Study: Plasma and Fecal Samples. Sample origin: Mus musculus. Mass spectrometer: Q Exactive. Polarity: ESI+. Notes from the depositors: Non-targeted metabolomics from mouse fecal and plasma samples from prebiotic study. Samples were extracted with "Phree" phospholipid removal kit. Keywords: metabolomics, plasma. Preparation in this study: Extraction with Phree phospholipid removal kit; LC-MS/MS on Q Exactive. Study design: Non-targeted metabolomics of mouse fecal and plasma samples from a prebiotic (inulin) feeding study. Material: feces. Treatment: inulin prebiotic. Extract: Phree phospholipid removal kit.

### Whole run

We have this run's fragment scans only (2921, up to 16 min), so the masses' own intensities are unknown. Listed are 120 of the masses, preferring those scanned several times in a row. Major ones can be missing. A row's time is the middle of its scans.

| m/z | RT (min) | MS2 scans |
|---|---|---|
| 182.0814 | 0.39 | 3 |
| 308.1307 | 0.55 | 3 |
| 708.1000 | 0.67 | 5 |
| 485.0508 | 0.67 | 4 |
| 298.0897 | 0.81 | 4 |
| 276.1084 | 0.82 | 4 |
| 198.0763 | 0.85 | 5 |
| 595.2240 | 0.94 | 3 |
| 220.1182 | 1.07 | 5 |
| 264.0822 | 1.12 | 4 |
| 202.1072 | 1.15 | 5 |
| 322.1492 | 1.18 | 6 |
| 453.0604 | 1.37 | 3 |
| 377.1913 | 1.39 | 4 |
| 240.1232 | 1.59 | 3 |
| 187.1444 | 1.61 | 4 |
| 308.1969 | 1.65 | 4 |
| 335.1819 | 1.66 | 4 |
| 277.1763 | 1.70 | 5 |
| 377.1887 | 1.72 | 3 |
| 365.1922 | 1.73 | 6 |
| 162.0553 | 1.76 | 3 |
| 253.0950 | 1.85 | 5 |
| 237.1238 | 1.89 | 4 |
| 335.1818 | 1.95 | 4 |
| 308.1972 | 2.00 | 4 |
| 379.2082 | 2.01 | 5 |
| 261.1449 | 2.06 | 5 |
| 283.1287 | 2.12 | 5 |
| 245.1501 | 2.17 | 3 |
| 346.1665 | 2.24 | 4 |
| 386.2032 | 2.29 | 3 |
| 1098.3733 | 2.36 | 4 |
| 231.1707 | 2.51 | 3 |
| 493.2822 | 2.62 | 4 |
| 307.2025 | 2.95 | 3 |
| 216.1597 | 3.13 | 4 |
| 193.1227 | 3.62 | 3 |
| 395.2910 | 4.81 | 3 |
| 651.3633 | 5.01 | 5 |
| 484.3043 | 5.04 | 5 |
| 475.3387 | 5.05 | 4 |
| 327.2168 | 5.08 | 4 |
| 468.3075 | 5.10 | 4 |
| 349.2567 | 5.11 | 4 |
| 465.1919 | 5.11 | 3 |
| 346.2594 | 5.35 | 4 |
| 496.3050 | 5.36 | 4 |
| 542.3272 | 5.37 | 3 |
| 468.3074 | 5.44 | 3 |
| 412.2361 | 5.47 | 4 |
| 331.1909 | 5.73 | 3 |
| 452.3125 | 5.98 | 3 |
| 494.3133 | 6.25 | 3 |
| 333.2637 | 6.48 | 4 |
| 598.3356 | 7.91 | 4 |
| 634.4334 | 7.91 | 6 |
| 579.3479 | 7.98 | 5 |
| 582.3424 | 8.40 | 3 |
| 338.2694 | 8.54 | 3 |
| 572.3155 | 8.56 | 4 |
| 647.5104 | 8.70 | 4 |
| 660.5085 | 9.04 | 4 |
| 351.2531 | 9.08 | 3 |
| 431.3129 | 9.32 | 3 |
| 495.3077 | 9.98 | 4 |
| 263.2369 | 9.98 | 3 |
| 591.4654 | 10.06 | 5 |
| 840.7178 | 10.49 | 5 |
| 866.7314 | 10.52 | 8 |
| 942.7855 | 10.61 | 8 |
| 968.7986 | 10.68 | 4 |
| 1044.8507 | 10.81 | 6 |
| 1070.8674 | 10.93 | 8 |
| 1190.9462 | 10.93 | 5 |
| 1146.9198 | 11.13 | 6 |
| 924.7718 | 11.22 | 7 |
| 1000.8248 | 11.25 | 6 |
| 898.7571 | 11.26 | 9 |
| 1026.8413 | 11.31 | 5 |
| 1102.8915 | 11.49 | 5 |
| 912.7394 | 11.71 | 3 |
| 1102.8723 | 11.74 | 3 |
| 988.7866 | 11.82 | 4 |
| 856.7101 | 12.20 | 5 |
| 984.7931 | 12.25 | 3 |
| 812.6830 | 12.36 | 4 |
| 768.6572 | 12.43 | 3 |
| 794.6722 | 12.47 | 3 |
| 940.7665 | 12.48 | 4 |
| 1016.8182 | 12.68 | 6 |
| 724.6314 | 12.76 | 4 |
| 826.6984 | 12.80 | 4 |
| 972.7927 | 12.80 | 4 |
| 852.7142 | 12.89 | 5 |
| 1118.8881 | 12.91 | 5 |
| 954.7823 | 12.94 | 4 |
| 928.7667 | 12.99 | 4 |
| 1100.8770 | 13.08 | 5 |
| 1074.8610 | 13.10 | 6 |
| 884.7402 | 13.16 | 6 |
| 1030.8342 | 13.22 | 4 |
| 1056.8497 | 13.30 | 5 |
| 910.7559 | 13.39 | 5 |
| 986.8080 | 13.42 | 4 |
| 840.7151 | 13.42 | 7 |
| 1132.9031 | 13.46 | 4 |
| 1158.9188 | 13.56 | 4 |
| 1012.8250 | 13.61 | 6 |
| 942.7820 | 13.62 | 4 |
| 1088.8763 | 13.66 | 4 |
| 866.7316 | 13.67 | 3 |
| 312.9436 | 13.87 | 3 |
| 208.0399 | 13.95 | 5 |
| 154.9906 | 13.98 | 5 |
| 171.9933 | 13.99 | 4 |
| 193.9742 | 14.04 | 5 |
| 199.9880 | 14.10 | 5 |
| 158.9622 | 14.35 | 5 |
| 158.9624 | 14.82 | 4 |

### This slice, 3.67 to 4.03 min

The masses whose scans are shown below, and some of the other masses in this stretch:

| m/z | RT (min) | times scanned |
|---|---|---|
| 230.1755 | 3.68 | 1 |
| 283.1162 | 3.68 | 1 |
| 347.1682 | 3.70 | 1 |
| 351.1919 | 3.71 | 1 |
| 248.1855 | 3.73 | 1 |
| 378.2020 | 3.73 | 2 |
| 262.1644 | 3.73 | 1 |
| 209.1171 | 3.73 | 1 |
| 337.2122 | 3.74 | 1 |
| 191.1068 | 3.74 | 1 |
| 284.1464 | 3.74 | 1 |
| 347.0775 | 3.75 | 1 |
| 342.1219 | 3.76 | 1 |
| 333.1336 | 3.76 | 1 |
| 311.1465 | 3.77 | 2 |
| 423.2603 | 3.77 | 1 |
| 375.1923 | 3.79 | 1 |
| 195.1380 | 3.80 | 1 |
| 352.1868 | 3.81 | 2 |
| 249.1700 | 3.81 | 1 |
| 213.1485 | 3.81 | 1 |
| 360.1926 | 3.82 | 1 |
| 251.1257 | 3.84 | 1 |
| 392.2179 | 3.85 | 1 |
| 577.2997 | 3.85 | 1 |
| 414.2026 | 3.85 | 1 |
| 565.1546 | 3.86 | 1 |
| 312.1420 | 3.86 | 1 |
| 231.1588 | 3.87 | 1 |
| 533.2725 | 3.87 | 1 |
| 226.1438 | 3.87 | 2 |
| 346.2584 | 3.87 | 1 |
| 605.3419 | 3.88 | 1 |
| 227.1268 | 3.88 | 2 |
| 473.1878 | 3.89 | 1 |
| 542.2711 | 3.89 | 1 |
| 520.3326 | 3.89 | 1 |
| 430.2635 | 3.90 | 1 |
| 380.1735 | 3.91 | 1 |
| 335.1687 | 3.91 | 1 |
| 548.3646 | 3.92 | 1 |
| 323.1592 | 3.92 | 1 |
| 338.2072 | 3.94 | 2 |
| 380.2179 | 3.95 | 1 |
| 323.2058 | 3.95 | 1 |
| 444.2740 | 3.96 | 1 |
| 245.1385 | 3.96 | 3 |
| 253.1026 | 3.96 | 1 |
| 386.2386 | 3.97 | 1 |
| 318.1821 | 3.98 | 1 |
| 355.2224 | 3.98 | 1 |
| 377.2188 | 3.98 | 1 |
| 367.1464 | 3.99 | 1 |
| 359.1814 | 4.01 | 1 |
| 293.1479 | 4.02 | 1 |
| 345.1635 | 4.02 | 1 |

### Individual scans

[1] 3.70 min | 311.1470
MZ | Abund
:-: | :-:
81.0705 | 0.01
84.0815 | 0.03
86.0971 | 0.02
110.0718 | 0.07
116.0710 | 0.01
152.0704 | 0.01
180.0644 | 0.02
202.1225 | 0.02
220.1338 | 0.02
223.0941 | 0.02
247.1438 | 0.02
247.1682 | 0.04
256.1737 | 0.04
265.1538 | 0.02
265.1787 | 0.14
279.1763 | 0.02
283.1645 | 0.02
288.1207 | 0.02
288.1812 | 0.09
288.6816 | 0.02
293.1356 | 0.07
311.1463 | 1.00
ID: Fragments with one fitting formula: 116.0710 C5H10NO2+, 86.0971 C5H12N+, 84.0815 C5H10N+, 81.0705 C6H9+. Possible markers: 84.0815 (lysine or pipecolate immonium).

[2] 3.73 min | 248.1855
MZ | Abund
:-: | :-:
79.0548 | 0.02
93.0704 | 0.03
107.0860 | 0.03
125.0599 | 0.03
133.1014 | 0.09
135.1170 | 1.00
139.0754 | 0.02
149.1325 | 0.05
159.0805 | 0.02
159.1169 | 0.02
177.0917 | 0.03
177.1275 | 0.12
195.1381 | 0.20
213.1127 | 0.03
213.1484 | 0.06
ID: Likely formula C12H22O4 ([M+NH4]+, ion C12H26NO4+). Estimated probability 0.97.
Fragment ions: m/z 133.1014 C10H13+ | m/z 135.1170 C10H15+ | m/z 149.1325 C11H17+ | m/z 177.1275 C12H17O+ | m/z 195.1381 C12H19O2+ (2 H2O + NH3 lost) | m/z 213.1484 C12H21O3+ (H2O + NH3 lost)

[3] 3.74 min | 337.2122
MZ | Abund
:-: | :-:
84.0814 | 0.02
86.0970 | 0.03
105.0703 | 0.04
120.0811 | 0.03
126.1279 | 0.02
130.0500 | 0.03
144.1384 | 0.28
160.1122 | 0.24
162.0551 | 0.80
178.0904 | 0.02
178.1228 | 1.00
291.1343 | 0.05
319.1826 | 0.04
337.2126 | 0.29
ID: Likely formula C18H28N2O4 ([M+H]+, ion C18H29N2O4+). Estimated probability 0.80.
Fragment ions: m/z 144.1384 C8H18NO+ (C10H11NO3 lost) | m/z 160.1122 C11H14N+ (C7H15NO4 lost) | m/z 162.0551 C9H8NO2+ (C9H21NO2 lost) | m/z 178.1228 C11H16NO+ (C7H13NO3 lost) | m/z 337.2126 precursor

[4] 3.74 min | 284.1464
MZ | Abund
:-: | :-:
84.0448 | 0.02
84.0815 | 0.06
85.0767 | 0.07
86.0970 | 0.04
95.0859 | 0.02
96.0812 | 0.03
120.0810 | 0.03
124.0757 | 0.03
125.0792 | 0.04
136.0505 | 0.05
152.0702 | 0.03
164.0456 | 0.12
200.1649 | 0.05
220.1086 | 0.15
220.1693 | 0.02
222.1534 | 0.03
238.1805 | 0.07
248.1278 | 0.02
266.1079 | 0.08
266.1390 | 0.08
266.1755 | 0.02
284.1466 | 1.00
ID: Ion formula probably C12H23NNaO5+. This ion alone may not settle the call. Estimated probability 0.65.
Fragment ions: m/z 84.0448 C4H6NO+ | m/z 84.0815 C5H10N+ | m/z 86.0970 C5H12N+ (C7H11NaO5 lost) | m/z 95.0859 C7H11+ (C5H12NNaO5 lost) | m/z 96.0812 C6H10N+ (C6H13NaO5 lost) | m/z 120.0810 C8H10N+ | m/z 124.0757 C7H10NO+ | m/z 152.0702 C8H10NO2+ | m/z 200.1649 C11H22NO2+ (CHNaO3 lost) | m/z 284.1466 precursor

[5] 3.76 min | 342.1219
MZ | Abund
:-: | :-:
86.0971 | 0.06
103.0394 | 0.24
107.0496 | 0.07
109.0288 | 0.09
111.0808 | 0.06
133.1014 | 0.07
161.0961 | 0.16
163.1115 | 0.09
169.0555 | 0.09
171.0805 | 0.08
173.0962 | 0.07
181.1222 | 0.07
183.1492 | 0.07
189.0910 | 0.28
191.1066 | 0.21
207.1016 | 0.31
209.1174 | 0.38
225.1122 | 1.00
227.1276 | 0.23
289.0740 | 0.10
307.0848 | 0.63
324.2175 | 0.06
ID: Ion formula probably C12H24NO8S+.

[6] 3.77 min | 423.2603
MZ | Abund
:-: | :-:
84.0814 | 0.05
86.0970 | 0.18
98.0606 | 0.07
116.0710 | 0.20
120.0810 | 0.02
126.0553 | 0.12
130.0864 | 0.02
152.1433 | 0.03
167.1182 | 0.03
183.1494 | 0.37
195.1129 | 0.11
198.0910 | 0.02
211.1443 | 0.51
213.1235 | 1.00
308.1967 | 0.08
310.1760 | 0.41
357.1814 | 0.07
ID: Likely formula C21H34N4O5 ([M+H]+, ion C21H35N4O5+). Estimated probability 1.00. Likely class: Polypeptides.
Fragment ions: m/z 84.0814 C5H10N+ | m/z 86.0970 C5H12N+ | m/z 98.0606 C5H8NO+ | m/z 116.0710 C5H10NO2+ | m/z 126.0553 C6H8NO2+ | m/z 183.1494 C10H19N2O+ | m/z 195.1129 C10H15N2O2+ | m/z 211.1443 C11H19N2O2+ | m/z 213.1235 C10H17N2O3+ | m/z 308.1967 C16H26N3O3+ (C5H9NO2 lost) | m/z 310.1760 C15H24N3O4+ (C6H11NO lost)
Possible structures for C21H34N4O5 [M+H]+ (probability): CC(C)CC(N)C(=O)N1CCCC1C(=O)N1CCCC1C(=O)N1CCCC1C(=O)O (in silico), p=0.12 | CCC(C)C(N)C(=O)N1CCCC1C(=O)N1CCCC1C(=O)N1CCCC1C(=O)O (in silico), p=0.09 | not listed, p=0.79

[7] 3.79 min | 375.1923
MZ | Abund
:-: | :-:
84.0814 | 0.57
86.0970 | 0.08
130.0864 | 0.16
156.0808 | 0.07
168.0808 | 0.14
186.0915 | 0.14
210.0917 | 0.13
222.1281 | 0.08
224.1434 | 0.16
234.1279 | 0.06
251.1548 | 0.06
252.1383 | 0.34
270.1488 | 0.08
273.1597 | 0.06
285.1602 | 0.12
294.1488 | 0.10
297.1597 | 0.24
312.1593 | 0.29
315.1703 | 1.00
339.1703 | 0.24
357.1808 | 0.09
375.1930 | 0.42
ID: Likely formula C20H26N2O5 ([M+H]+, ion C20H27N2O5+). Estimated probability 0.89.
Fragment ions: m/z 84.0814 C5H10N+ | m/z 86.0970 C5H12N+ | m/z 130.0864 C6H12NO2+ | m/z 156.0808 C11H10N+ | m/z 168.0808 C12H10N+ | m/z 186.0915 C12H12NO+ (C8H15NO4 lost) | m/z 210.0917 C14H12NO+ (C6H15NO4 lost) | m/z 222.1281 C16H16N+ (C4H11NO5 lost) | m/z 224.1434 C16H18N+ (C4H9NO5 lost) | m/z 234.1279 C17H16N+ | m/z 251.1548 C17H19N2+ (C3H8O5 lost) | m/z 252.1383 C17H18NO+ (C3H9NO4 lost) | m/z 270.1488 C17H20NO2+ (C3H7NO3 lost) | m/z 273.1597 C16H21N2O2+ (C4H6O3 lost) | m/z 285.1602 C17H21N2O2+ (C3H6O3 lost) | m/z 294.1488 C19H20NO2+ | m/z 297.1597 C18H21N2O2+ (C2H6O3 lost) | m/z 312.1593 C19H22NO3+ (CH5NO2 lost) | m/z 315.1703 C18H23N2O3+ (C2H4O2 lost) | m/z 339.1703 C20H23N2O3+ (2 H2O lost) | m/z 357.1808 C20H25N2O4+ (H2O lost) | m/z 375.1930 precursor

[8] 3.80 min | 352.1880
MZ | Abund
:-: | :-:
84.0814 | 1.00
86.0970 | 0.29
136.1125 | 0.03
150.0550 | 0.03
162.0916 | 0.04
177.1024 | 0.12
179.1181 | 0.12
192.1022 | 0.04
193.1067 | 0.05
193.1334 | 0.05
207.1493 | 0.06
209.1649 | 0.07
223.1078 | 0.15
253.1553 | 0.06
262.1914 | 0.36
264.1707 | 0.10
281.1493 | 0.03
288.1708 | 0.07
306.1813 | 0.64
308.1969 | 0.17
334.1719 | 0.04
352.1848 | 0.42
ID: Ranked ion formulas (unconfirmed): C17H26N3O5+, score 0.30. Fragments with one fitting formula: 86.0970 C5H12N+, 84.0814 C5H10N+. Possible markers: 86.0970 (leucine or isoleucine immonium), 84.0814 (lysine or pipecolate immonium).

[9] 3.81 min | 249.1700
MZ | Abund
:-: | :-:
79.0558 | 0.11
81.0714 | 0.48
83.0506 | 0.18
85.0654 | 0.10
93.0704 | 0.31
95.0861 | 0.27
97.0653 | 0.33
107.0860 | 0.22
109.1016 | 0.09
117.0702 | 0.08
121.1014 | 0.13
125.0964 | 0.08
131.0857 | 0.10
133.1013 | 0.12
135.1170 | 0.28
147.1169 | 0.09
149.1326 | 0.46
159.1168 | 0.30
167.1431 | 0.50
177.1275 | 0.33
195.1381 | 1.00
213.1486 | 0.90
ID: Likely formula C12H24O5 ([M+H]+, ion C12H25O5+). Estimated probability 0.98.
Fragment ions: m/z 85.0654 C5H9O+ (C7H16O4 lost) | m/z 93.0704 C7H9+ | m/z 95.0861 C7H11+ | m/z 97.0653 C6H9O+ | m/z 107.0860 C8H11+ | m/z 109.1016 C8H13+ | m/z 117.0702 C9H9+ | m/z 121.1014 C9H13+ | m/z 125.0964 C8H13O+ | m/z 131.0857 C10H11+ | m/z 133.1013 C10H13+ | m/z 135.1170 C10H15+ | m/z 147.1169 C11H15+ | m/z 149.1326 C11H17+ | m/z 159.1168 C12H15+ | m/z 167.1431 C11H19O+ | m/z 177.1275 C12H17O+ | m/z 195.1381 C12H19O2+ (3 H2O lost) | m/z 213.1486 C12H21O3+ (2 H2O lost)
Possible structures for C12H24O5 [M+H]+ (probability): O=C(O)CCCCCCCCC(O)C(O)CO (in silico), p=0.09 | O=C(O)CCCCCCCC(O)C(O)CCO (in silico), p=0.03 | not listed, p=0.88

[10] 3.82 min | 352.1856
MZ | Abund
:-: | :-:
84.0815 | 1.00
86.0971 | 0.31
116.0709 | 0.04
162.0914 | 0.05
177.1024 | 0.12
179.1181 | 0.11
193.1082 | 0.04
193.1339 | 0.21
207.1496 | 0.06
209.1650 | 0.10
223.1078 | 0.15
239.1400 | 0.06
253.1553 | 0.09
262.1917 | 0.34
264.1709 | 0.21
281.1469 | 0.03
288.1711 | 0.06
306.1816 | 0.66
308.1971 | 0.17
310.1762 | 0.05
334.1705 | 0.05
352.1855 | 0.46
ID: Ranked ion formulas (unconfirmed): C17H26N3O5+, score 0.38. Neutral losses: CO2 to 308.1971, CH2O2 to 306.1816. Fragments with one fitting formula: 86.0971 C5H12N+, 84.0815 C5H10N+. Possible markers: 86.0971 (leucine or isoleucine immonium), 84.0815 (lysine or pipecolate immonium).

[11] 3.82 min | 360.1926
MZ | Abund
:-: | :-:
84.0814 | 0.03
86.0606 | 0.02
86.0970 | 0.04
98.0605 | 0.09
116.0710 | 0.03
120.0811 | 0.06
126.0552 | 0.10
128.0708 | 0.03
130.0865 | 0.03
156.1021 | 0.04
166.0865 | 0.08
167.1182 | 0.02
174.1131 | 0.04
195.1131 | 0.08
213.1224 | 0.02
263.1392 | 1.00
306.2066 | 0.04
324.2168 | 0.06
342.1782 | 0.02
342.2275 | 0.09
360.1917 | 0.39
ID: [M+H]+ of C19H25N3O4; a weak lead is Pro-Pro-Phe, O=C(O)C(Cc1ccccc1)NC(=O)C1CCCN1C(=O)C1CCCN1 or something close to it. Estimated probability 0.53. Likely class: Polypeptides.
Fragment ions: m/z 98.0605 C5H8NO+ | m/z 120.0811 C8H10N+ | m/z 126.0552 C6H8NO2+ | m/z 166.0865 C9H12NO2+ (C10H14N2O2 lost) | m/z 195.1131 C10H15N2O2+ (C9H11NO2 lost) | m/z 263.1392 C14H19N2O3+ (C5H7NO lost) | m/z 360.1917 precursor

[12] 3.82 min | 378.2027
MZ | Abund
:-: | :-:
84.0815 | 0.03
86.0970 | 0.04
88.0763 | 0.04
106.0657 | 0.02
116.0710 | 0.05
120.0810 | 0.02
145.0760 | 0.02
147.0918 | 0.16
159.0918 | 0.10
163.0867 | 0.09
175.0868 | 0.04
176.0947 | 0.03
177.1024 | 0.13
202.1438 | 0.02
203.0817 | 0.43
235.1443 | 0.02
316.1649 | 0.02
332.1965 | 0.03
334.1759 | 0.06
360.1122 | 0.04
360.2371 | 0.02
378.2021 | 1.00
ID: Ion formula probably C19H28N3O5+. This ion alone may not settle the call. Estimated probability 0.64.
Fragment ions: m/z 84.0815 C5H10N+ | m/z 86.0970 C5H12N+ | m/z 88.0763 C4H10NO+ | m/z 106.0657 C7H8N+ | m/z 116.0710 C5H10NO2+ | m/z 120.0810 C8H10N+ | m/z 145.0760 C9H9N2+ | m/z 147.0918 C9H11N2+ | m/z 159.0918 C10H11N2+ | m/z 163.0867 C9H11N2O+ | m/z 175.0868 C10H11N2O+ | m/z 177.1024 C10H13N2O+ | m/z 202.1438 C10H20NO3+ (C9H8N2O2 lost) | m/z 203.0817 C11H11N2O2+ (C8H17NO3 lost) | m/z 235.1443 C13H19N2O2+ (C6H9NO3 lost) | m/z 316.1649 C17H22N3O3+ (C2H6O2 lost) | m/z 332.1965 C18H26N3O3+ (CH2O2 lost) | m/z 334.1759 C17H24N3O4+ (C2H4O lost) | m/z 378.2021 precursor

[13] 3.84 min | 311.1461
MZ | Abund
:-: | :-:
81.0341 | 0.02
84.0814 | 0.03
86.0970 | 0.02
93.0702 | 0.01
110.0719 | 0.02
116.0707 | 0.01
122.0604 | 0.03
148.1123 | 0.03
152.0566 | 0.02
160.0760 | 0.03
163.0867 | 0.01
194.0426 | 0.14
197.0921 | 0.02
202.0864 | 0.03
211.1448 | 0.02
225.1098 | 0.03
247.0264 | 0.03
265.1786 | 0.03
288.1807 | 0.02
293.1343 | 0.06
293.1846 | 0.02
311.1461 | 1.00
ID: Fragments with one fitting formula: 116.0707 C5H10NO2+, 93.0702 C7H9+, 86.0970 C5H12N+, 84.0814 C5H10N+, 81.0341 C5H5O+. Possible markers: 86.0970 (leucine or isoleucine immonium), 84.0814 (lysine or pipecolate immonium).

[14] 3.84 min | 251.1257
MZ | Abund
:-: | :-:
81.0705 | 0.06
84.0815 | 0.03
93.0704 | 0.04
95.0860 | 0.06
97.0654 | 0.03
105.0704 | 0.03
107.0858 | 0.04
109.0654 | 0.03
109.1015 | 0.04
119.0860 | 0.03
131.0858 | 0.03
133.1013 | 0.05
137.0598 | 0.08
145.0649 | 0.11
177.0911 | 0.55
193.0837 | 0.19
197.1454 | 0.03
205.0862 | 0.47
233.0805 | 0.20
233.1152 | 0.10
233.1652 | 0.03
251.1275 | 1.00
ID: Neutral losses: H2O to 233.1152. Fragments with one fitting formula: 109.1015 C8H13+, 107.0858 C8H11+, 95.0860 C7H11+, 93.0704 C7H9+, 84.0815 C5H10N+, 81.0705 C6H9+.

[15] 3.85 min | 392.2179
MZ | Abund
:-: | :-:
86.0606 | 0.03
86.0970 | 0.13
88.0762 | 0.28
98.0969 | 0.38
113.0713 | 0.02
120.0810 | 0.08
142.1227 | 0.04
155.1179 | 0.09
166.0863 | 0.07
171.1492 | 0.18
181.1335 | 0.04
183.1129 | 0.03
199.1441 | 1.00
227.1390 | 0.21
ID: Ion formula probably C20H30N3O5+. Estimated probability 0.62.
Fragment ions: m/z 86.0970 C5H12N+ | m/z 88.0762 C4H10NO+ | m/z 98.0969 C6H12N+ | m/z 120.0810 C8H10N+ | m/z 142.1227 C8H16NO+ | m/z 155.1179 C8H15N2O+ | m/z 166.0863 C9H12NO2+ | m/z 171.1492 C9H19N2O+ | m/z 199.1441 C10H19N2O2+ (C10H11NO3 lost) | m/z 227.1390 C11H19N2O3+ (C9H11NO2 lost)

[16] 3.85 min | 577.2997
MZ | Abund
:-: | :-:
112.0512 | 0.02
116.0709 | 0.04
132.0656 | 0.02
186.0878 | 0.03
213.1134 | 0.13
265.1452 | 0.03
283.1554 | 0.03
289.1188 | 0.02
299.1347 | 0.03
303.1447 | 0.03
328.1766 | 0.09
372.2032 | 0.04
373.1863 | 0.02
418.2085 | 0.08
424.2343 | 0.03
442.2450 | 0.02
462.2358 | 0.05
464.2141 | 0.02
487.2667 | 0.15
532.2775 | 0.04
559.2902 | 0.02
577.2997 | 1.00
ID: Neutral losses: H2O to 559.2902, CH3NO to 532.2775. Fragments with one fitting formula: 132.0656 C5H10NO3+, 116.0709 C5H10NO2+.

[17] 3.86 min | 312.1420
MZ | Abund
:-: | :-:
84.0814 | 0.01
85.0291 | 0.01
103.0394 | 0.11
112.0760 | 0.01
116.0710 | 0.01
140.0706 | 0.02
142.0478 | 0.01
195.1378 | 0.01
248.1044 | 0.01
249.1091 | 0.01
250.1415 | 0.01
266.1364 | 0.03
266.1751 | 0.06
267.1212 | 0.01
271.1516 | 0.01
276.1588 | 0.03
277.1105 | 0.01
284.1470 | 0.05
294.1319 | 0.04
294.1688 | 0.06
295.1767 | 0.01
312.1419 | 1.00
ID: Ion formula probably C13H23NNaO6+. This ion alone may not settle the call. Estimated probability 0.69.
Fragment ions: m/z 84.0814 C5H10N+ | m/z 85.0291 C4H5O2+ | m/z 103.0394 C4H7O3+ | m/z 112.0760 C6H10NO+ | m/z 116.0710 C5H10NO2+ (C8H13NaO4 lost) | m/z 140.0706 C7H10NO2+ (C6H13NaO4 lost) | m/z 142.0478 C4H9NNaO3+ (C9H14O3 lost) | m/z 195.1378 C12H19O2+ (CH4NNaO4 lost) | m/z 249.1091 C12H18NaO4+ (CH5NO2 lost) | m/z 250.1415 C12H21NNaO3+ (CH2O3 lost) | m/z 266.1364 C12H21NNaO4+ (CH2O2 lost) | m/z 267.1212 C12H20NaO5+ (CH3NO lost) | m/z 284.1470 C12H23NNaO5+ (CO lost) | m/z 294.1319 C13H21NNaO5+ (H2O lost) | m/z 312.1419 precursor

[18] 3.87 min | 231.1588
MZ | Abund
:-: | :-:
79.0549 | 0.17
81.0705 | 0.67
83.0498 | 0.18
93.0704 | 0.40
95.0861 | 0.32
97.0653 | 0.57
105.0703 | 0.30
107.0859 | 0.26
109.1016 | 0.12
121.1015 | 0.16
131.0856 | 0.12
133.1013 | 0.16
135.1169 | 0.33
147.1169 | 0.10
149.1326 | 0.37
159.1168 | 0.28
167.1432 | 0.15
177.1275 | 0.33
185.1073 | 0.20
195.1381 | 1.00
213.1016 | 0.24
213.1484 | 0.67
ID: Comes out with scan 9, and the two masses fit one molecule, C12H24O5, as [M+H]+ there and [M+H-H2O]+ here. So this ion is probably C12H23O4+.
Fragment ions: m/z 79.0549 C6H7+ | m/z 81.0705 C6H9+ (C6H14O4 lost) | m/z 83.0498 C5H7O+ (C7H16O3 lost) | m/z 93.0704 C7H9+ | m/z 95.0861 C7H11+ (C5H12O4 lost) | m/z 97.0653 C6H9O+ (C6H14O3 lost) | m/z 105.0703 C8H9+ | m/z 107.0859 C8H11+ | m/z 109.1016 C8H13+ (C4H10O4 lost) | m/z 121.1015 C9H13+ | m/z 131.0856 C10H11+ | m/z 133.1013 C10H13+ | m/z 135.1169 C10H15+ | m/z 147.1169 C11H15+ | m/z 149.1326 C11H17+ | m/z 159.1168 C12H15+ | m/z 167.1432 C11H19O+ (CH2O2 + H2O lost) | m/z 177.1275 C12H17O+ (3 H2O lost) | m/z 195.1381 C12H19O2+ (2 H2O lost) | m/z 213.1484 C12H21O3+ (H2O lost)
Possible structures for C12H22O4 [M+H]+ (probability): Dodecanedioic acid, O=C(O)CCCCCCCCCCC(=O)O, p=0.26 | not listed, p=0.74

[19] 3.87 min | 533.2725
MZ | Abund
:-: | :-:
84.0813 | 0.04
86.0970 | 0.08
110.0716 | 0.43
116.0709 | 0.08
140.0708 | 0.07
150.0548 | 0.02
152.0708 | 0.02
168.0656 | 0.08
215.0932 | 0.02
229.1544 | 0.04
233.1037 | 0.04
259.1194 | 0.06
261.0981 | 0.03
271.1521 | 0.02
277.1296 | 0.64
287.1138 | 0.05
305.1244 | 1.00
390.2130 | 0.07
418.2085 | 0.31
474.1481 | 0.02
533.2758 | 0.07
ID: Fragments with one fitting formula: 140.0708 C7H10NO2+, 116.0709 C5H10NO2+, 86.0970 C5H12N+.

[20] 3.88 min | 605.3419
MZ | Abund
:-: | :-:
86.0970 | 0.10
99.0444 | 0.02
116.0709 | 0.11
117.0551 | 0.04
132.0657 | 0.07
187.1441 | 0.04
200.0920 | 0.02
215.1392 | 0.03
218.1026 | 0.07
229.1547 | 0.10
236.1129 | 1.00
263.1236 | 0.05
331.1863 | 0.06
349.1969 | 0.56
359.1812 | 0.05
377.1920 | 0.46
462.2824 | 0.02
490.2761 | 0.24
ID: Ion formula probably C27H49N4O11+. A better scan would help confirm this. Estimated probability 0.66.
Fragment ions: m/z 86.0970 C5H12N+ | m/z 116.0709 C5H10NO2+ | m/z 132.0657 C5H10NO3+ | m/z 187.1441 C9H19N2O2+ | m/z 218.1026 C9H16NO5+ | m/z 229.1547 C11H21N2O3+ | m/z 236.1129 C9H18NO6+ | m/z 263.1236 C10H19N2O6+ | m/z 331.1863 C15H27N2O6+ | m/z 349.1969 C15H29N2O7+ | m/z 359.1812 C16H27N2O7+ | m/z 377.1920 C16H29N2O8+ | m/z 490.2761 C22H40N3O9+ (C5H9NO2 lost)

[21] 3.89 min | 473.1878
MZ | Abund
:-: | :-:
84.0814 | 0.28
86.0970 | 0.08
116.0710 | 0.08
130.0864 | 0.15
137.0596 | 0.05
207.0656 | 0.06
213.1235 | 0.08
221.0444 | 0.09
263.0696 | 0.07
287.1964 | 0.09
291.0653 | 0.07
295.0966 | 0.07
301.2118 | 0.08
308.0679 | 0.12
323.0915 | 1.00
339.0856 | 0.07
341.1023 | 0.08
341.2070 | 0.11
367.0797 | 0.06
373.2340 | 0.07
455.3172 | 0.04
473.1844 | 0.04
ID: Ranked ion formulas (unconfirmed): C19H29N4O10+, score 0.46. Fragments with one fitting formula: 116.0710 C5H10NO2+, 86.0970 C5H12N+, 84.0814 C5H10N+. Possible markers: 84.0814 (lysine or pipecolate immonium).

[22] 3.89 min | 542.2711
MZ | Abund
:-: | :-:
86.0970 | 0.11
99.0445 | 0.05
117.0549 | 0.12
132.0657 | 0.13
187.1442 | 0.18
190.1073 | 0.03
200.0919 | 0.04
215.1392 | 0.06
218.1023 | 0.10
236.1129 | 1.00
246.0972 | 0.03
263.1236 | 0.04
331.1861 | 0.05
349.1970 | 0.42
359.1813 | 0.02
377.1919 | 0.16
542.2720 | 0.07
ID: Likely formula C25H39N3O10 ([M+H]+, ion C25H40N3O10+). Estimated probability 0.99.
Fragment ions: m/z 86.0970 C5H12N+ | m/z 99.0445 C5H7O2+ | m/z 117.0549 C5H9O3+ | m/z 132.0657 C5H10NO3+ | m/z 187.1442 C9H19N2O2+ | m/z 215.1392 C10H19N2O3+ | m/z 218.1023 C9H16NO5+ | m/z 236.1129 C9H18NO6+ | m/z 331.1861 C15H27N2O6+ | m/z 349.1970 C15H29N2O7+ (C10H11NO3 lost) | m/z 377.1919 C16H29N2O8+ (C9H11NO2 lost) | m/z 542.2720 precursor
Possible structures for C25H39N3O10 [M+H]+ (probability): CCC(C)C(NC(=O)C(NCC(=O)C(O)C(O)C(O)CO)C(C)O)C(=O)NC(Cc1ccccc1)C(=O)O (in silico), p=0.08 | CC(C)CC(NC(=O)C(NCC(=O)C(O)C(O)C(O)CO)C(C)O)C(=O)NC(Cc1ccccc1)C(=O)O (in silico), p=0.07 | not listed, p=0.85

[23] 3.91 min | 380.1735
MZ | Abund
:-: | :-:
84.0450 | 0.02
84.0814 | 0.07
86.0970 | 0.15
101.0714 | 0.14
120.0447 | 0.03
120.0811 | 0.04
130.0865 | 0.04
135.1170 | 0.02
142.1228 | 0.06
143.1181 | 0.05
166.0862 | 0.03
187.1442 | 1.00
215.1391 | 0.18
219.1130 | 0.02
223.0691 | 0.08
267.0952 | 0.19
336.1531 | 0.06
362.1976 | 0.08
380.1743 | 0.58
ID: Fragments with one fitting formula: 142.1228 C8H16NO+, 101.0714 C4H9N2O+, 86.0970 C5H12N+, 84.0814 C5H10N+. Possible markers: 86.0970 (leucine or isoleucine immonium).

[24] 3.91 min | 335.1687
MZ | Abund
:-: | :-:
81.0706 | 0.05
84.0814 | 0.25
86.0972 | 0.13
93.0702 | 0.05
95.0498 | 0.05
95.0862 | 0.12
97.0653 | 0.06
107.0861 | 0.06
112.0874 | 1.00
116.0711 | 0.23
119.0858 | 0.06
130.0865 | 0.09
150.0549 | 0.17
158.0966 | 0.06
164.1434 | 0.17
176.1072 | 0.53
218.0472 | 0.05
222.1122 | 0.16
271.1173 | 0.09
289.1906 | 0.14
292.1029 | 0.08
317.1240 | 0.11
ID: Fragments with one fitting formula: 130.0865 C6H12NO2+, 119.0858 C9H11+, 116.0711 C5H10NO2+, 107.0861 C8H11+, 97.0653 C6H9O+, 95.0862 C7H11+, 95.0498 C6H7O+, 86.0972 C5H12N+, 84.0814 C5H10N+. Possible markers: 84.0814 (lysine or pipecolate immonium).

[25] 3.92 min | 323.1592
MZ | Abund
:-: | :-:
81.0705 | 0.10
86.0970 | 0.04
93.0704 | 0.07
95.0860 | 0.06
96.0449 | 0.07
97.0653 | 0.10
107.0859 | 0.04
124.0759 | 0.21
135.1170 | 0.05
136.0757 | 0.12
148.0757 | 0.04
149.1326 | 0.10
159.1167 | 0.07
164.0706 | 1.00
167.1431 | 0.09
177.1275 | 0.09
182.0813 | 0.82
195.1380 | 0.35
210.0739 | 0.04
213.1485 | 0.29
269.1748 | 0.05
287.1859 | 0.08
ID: Ion formula probably C16H23N2O5+. A better scan would help confirm this. Estimated probability 0.55.
Fragment ions: m/z 81.0705 C6H9+ | m/z 86.0970 C5H12N+ | m/z 93.0704 C7H9+ | m/z 95.0860 C7H11+ | m/z 96.0449 C5H6NO+ | m/z 97.0653 C6H9O+ | m/z 124.0759 C7H10NO+ (C9H13NO4 lost) | m/z 135.1170 C10H15+ (C6H8N2O5 lost) | m/z 136.0757 C8H10NO+ (C8H13NO4 lost) | m/z 149.1326 C11H17+ (C5H6N2O5 lost) | m/z 159.1167 C12H15+ (C4H8N2O5 lost) | m/z 164.0706 C9H10NO2+ (C7H13NO3 lost) | m/z 167.1431 C11H19O+ (C5H4N2O4 lost) | m/z 177.1275 C12H17O+ (C4H6N2O4 lost) | m/z 182.0813 C9H12NO3+ (C7H11NO2 lost) | m/z 195.1380 C12H19O2+ (C4H4N2O3 lost) | m/z 213.1485 C12H21O3+ (C4H2N2O2 lost)

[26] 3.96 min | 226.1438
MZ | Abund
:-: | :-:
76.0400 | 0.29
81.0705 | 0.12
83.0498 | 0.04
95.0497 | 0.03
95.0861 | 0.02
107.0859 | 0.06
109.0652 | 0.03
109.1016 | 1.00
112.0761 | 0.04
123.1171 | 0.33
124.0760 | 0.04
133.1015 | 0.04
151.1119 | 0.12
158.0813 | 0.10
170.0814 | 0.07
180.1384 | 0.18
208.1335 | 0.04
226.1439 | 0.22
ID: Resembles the [M+H]+ spectrum of *N=CC(=O)O with * = one 8:1 acyl chain (m/z 198.1125); the precursor differs by +C2H4. That gives C12H19NO3 ([M+H]+). The scaffold is a hypothesis.
Fragment ions: m/z 76.0400 C2H6NO2+ (C10H14O lost) | m/z 81.0705 C6H9+ (C6H11NO3 lost) | m/z 83.0498 C5H7O+ (C7H13NO2 lost) | m/z 95.0497 C6H7O+ (C6H13NO2 lost) | m/z 95.0861 C7H11+ (C5H9NO3 lost) | m/z 107.0859 C8H11+ (C4H9NO3 lost) | m/z 109.0652 C7H9O+ (C5H11NO2 lost) | m/z 109.1016 C8H13+ (C4H7NO3 lost) | m/z 123.1171 C9H15+ (C3H5NO3 lost) | m/z 133.1015 C10H13+ (C2H7NO3 lost) | m/z 151.1119 C10H15O+ (C2H5NO2 lost) | m/z 180.1384 C11H18NO+ (CH2O2 lost) | m/z 226.1439 precursor

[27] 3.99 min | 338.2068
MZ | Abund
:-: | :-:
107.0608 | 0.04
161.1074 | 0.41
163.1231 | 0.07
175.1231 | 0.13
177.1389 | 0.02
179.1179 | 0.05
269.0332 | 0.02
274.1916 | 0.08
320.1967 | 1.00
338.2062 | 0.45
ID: Likely formula C17H27N3O4 ([M+H]+, ion C17H28N3O4+). Estimated probability 0.86.
Fragment ions: m/z 161.1074 C10H13N2+ (C7H15NO4 lost) | m/z 163.1231 C10H15N2+ (C7H13NO4 lost) | m/z 175.1231 C11H15N2+ (C6H13NO4 lost) | m/z 179.1179 C10H15N2O+ (C7H13NO3 lost) | m/z 274.1916 C16H24N3O+ (CH2O2 + H2O lost) | m/z 320.1967 C17H26N3O3+ (H2O lost) | m/z 338.2062 precursor

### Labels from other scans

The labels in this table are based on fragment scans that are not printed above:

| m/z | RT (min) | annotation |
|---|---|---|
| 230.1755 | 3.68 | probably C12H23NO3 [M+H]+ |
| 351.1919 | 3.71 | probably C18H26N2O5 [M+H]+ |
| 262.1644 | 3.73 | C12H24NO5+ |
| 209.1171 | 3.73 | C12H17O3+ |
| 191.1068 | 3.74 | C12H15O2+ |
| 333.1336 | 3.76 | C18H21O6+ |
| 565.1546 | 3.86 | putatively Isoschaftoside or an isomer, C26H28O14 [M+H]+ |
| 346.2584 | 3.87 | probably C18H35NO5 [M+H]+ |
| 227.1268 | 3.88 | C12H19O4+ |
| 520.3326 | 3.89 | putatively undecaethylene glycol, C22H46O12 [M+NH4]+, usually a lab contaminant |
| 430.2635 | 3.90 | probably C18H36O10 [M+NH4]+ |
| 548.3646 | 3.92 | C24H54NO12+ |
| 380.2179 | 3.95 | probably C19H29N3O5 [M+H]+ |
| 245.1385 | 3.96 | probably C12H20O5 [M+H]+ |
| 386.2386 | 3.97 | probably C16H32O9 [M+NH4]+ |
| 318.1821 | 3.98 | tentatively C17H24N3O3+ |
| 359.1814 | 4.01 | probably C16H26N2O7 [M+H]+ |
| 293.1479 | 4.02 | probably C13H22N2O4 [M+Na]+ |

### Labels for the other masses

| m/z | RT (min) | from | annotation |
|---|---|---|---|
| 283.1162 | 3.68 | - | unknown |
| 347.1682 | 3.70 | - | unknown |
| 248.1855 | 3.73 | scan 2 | probably C12H22O4 [M+NH4]+ |
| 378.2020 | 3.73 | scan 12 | tentatively C19H28N3O5+ |
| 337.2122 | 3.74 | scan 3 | probably C18H28N2O4 [M+H]+ |
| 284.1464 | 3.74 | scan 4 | tentatively C12H23NNaO5+ |
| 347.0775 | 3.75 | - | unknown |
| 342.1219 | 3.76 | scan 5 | tentatively C12H24NO8S+ |
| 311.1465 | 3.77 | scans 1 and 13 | unknown |
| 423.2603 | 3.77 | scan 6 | probably C21H34N4O5 [M+H]+ |
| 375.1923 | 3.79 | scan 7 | probably C20H26N2O5 [M+H]+ |
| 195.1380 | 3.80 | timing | probably [M+H-2H2O]+ of the molecule that gives 248.1855 (C12H22O4) |
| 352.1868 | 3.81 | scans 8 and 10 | unknown |
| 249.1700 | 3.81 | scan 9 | probably C12H24O5 [M+H]+ |
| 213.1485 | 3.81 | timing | probably [M+H-2H2O]+ of the molecule that gives 249.1700 (C12H24O5) |
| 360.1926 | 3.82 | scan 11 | tentatively Pro-Pro-Phe or an isomer, C19H25N3O4 [M+H]+ |
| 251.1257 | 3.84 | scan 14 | unknown |
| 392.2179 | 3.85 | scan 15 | tentatively C20H30N3O5+ |
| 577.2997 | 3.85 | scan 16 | unknown |
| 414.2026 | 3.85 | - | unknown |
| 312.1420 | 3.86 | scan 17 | tentatively C13H23NNaO6+ |
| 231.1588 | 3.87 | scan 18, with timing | probably [M+H-H2O]+ of the molecule that gives 249.1700 (C12H24O5) |
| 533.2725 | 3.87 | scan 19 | unknown |
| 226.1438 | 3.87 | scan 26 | probably C12H19NO3 [M+H]+ |
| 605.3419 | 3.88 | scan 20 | tentatively C27H49N4O11+ |
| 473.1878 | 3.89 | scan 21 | unknown |
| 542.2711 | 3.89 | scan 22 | probably C25H39N3O10 [M+H]+ |
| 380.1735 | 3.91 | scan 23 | unknown |
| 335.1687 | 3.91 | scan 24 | unknown |
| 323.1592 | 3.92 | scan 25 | tentatively C16H23N2O5+ |
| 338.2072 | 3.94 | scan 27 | probably C17H27N3O4 [M+H]+ |
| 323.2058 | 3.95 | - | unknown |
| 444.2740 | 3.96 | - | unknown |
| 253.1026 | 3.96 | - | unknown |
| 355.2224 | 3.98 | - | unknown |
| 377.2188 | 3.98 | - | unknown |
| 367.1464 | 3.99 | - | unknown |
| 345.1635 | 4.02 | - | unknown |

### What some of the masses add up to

- At 3.73 min, 2 masses probably come from one molecule, C12H22O4: 248.1855 [M+NH4]+ and 195.1380 [M+H-2H2O]+.
- At 3.81 min, 3 masses probably come from one molecule, C12H24O5: 249.1700 [M+H]+, 231.1588 [M+H-H2O]+ and 213.1485 [M+H-2H2O]+.